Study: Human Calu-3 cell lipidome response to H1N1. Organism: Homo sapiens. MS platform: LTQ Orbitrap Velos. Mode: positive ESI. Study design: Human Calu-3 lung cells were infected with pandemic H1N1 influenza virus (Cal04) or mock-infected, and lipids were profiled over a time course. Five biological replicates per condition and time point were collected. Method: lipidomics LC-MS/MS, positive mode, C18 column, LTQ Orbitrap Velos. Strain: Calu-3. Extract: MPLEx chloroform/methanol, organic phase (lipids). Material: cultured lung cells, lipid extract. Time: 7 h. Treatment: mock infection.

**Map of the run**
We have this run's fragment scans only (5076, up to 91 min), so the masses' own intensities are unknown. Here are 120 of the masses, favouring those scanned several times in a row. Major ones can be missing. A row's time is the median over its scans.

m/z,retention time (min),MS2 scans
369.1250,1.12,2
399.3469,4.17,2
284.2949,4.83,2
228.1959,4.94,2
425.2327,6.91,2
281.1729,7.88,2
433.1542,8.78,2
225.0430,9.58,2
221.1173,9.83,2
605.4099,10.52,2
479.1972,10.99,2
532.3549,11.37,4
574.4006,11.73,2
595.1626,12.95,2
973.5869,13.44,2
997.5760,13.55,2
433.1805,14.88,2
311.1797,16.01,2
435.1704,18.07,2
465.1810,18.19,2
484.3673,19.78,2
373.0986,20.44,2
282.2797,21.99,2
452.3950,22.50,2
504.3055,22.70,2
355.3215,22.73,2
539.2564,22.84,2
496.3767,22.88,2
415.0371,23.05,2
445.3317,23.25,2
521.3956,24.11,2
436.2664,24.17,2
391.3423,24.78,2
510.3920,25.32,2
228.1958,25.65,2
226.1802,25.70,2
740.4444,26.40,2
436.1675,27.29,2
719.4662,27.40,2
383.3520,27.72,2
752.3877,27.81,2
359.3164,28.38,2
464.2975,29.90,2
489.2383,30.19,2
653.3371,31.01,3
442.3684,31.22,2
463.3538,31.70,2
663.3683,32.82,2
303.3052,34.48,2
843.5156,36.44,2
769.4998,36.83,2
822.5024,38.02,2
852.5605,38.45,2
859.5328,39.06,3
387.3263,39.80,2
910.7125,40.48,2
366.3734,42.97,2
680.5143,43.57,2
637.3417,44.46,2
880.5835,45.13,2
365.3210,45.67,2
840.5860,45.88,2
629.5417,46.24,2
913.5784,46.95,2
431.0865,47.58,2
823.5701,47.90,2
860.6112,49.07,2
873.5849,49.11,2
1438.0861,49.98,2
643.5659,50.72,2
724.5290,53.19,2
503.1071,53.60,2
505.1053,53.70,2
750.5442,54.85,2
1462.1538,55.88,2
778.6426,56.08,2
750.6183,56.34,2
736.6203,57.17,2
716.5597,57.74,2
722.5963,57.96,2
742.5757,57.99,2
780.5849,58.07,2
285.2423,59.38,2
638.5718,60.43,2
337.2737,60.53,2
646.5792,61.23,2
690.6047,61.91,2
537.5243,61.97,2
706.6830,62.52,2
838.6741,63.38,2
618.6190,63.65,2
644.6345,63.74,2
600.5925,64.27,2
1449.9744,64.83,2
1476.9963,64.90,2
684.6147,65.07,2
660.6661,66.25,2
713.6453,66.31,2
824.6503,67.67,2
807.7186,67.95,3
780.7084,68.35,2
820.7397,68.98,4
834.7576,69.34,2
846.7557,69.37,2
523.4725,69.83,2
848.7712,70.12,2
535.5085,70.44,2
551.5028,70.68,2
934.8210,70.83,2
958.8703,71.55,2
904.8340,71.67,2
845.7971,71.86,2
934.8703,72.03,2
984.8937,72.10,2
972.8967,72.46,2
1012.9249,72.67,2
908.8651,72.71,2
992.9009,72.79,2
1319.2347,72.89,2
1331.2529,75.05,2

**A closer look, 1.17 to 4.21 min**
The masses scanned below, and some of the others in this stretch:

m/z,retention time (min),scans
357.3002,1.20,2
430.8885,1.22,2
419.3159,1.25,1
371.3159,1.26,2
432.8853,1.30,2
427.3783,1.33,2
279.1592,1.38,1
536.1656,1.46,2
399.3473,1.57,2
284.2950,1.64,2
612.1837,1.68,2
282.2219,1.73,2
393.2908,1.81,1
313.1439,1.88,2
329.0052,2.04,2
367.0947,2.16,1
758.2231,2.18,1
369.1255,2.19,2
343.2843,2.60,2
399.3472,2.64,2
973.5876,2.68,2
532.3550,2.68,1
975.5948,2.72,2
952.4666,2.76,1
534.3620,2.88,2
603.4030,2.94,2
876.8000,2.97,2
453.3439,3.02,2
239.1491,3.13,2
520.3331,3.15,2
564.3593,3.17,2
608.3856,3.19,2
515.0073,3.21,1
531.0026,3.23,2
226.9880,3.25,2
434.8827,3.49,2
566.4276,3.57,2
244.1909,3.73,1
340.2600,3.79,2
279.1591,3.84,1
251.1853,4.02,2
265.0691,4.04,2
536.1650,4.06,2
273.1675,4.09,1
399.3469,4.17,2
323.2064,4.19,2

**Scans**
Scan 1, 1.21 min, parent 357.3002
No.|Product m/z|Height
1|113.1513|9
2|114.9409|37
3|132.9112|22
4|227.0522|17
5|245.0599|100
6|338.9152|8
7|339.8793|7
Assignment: The ion is C21H41O4+. This scan alone may not settle the call. Much of the strong signal is not assigned to this ion.

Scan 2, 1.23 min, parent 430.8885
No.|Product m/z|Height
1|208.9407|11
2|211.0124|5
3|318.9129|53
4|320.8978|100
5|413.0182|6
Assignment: Reads as inorganic or metal-containing ion.

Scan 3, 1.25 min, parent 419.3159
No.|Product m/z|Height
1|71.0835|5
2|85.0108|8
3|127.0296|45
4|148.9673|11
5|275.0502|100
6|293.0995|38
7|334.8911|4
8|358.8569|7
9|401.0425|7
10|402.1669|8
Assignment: Best ion formula, uncertain: C26H43O4+. This scan alone may not settle the call. Much of the strong signal is not assigned to this ion.

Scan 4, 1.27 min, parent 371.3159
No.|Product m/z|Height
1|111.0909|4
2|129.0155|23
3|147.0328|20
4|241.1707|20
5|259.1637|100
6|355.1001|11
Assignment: The ion is C22H43O4+. This scan alone may not settle the call. Much of the strong signal is not assigned to this ion.

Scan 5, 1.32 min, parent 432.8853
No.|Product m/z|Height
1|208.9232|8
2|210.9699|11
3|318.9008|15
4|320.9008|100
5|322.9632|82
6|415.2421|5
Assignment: Reads as inorganic or metal-containing ion.

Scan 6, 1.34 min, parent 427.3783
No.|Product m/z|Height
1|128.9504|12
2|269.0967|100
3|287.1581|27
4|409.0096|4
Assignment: The ion is C26H51O4+. This scan alone may not settle the call. Much of the strong signal is not assigned to this ion.

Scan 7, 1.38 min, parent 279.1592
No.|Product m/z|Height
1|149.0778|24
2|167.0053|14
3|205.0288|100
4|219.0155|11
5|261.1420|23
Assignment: Best ion formula, uncertain: C16H23O4+. This scan alone may not settle the call. Much of the strong signal is not assigned to this ion.

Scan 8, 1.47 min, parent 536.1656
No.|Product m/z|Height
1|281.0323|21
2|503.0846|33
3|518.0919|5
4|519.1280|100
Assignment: Reads as siloxane background ion. This scan alone may not settle the call.

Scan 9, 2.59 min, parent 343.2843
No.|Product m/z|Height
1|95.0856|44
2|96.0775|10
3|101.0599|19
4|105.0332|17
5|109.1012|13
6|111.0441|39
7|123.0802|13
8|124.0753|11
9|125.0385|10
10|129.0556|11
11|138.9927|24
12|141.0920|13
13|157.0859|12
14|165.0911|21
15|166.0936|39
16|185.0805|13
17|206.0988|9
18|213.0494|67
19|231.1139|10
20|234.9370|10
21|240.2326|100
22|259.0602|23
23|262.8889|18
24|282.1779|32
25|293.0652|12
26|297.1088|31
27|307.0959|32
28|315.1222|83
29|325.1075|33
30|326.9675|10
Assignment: Low-mass fragments fit 157.0859 C8H13O3+, 123.0802 C8H11O+, 111.0441 C6H7O2+, 109.1012 C8H13+, 101.0599 C5H9O2+, 95.0856 C7H11+.

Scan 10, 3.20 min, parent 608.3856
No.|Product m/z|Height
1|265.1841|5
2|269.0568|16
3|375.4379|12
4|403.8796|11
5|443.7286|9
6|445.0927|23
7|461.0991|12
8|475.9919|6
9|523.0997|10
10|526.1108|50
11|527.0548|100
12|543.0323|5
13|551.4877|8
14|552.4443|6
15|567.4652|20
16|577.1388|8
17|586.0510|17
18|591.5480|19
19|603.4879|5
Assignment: The ion is C26H58NO14+. This scan alone may not settle the call. Much of the strong signal is not assigned to this ion.

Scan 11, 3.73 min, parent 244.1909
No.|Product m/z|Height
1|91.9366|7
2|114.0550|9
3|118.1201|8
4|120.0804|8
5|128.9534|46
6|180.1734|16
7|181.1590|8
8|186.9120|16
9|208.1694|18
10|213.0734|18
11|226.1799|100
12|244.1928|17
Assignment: Likely formula C13H25NO3 ([M+H]+, ion C13H26NO3+).
Possible structures for C13H25NO3 [M+H]+ (probability): N-Undecanoylglycine, CCCCCCCCCCC(=O)NCC(=O)O, p=0.23 | other, p=0.77
Peak assignments: m/z 114.0550 C5H8NO2+ | m/z 120.0804 C8H10N+ | m/z 181.1590 C12H21O+ (loss of CH5NO2) | m/z 208.1694 C13H22NO+ (loss of 2 H2O) | m/z 226.1799 C13H24NO2+ (loss of H2O) | m/z 244.1928 C13H26NO3+ (precursor)

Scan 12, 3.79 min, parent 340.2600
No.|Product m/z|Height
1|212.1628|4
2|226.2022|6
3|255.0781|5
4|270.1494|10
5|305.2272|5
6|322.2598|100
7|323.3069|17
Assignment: The ion is C18H34N3O3+. This scan alone may not settle the call. Much of the strong signal is not assigned to this ion.

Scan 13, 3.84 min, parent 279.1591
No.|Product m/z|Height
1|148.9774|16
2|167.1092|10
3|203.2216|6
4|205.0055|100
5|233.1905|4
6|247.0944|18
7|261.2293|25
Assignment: The ion is C16H23O4+. This scan alone may not settle the call. Much of the strong signal is not assigned to this ion.

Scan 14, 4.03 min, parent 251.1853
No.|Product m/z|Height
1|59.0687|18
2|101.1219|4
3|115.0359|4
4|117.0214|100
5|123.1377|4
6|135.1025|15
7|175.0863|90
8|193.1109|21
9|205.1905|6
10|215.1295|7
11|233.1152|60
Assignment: The ion is C12H27O5+. This scan alone may not settle the call. Much of the strong signal is not assigned to this ion.

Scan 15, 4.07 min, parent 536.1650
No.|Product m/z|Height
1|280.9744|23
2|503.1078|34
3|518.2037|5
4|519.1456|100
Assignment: Reads as siloxane background ion. This scan alone may not settle the call.

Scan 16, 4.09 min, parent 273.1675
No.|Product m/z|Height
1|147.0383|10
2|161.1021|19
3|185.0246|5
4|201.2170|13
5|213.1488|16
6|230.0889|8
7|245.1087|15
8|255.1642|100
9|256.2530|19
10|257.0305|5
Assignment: The ion is C12H26NaO5+. Another ion of the same compound would help confirm this. Much of the strong signal is not assigned to this ion.

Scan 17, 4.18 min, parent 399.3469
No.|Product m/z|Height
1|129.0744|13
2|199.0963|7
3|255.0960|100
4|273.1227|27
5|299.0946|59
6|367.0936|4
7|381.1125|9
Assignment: The ion is C24H47O4+. This scan alone may not settle the call. Much of the strong signal is not assigned to this ion.

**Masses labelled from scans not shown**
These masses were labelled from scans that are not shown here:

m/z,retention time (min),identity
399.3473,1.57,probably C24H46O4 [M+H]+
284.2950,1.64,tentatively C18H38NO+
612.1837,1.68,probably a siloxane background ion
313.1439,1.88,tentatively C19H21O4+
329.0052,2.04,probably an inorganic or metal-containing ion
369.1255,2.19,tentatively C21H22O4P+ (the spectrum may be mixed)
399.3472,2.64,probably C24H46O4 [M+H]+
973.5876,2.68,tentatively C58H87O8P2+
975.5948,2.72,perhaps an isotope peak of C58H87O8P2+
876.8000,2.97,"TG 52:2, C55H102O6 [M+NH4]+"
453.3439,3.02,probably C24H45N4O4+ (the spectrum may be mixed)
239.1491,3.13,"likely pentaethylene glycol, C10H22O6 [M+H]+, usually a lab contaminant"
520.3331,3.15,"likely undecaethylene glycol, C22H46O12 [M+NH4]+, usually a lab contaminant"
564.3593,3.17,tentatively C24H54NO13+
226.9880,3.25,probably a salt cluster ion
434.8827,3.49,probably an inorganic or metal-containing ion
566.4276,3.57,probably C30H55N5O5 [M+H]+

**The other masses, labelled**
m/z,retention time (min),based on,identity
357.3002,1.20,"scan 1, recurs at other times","probably C21H41O4+ (the spectrum may be mixed) (perhaps background, or a peak's tail)"
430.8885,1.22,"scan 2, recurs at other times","probably an inorganic or metal-containing ion (perhaps background, or a peak's tail)"
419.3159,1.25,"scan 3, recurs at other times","tentatively C26H43O4+ (the spectrum may be mixed) (perhaps background, or a peak's tail)"
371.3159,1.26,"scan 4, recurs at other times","probably C22H43O4+ (the spectrum may be mixed) (perhaps background, or a peak's tail)"
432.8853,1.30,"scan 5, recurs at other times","probably an inorganic or metal-containing ion (perhaps background, or a peak's tail)"
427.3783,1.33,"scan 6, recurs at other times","probably C26H51O4+ (the spectrum may be mixed) (perhaps background, or a peak's tail)"
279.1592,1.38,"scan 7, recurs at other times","tentatively C16H23O4+ (the spectrum may be mixed) (perhaps background, or a peak's tail)"
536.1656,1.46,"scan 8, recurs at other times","probably a siloxane background ion (perhaps background, or a peak's tail)"
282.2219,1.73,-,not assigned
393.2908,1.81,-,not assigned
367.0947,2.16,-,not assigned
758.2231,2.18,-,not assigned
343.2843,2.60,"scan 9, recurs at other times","not assigned (perhaps background, or a peak's tail)"
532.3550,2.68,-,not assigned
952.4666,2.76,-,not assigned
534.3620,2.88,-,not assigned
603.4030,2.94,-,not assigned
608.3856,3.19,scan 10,probably C26H58NO14+ (the spectrum may be mixed)
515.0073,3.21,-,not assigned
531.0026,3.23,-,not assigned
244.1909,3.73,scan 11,probably C13H25NO3 [M+H]+
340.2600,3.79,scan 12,probably C18H34N3O3+ (the spectrum may be mixed)
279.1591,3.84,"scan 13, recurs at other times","probably C16H23O4+ (the spectrum may be mixed) (perhaps background, or a peak's tail)"
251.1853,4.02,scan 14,probably C12H27O5+ (the spectrum may be mixed)
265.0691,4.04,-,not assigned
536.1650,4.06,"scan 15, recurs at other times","probably a siloxane background ion (perhaps background, or a peak's tail)"
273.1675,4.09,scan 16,probably C12H26NaO5+ (the spectrum may be mixed)
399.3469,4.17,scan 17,probably C24H47O4+ (the spectrum may be mixed)
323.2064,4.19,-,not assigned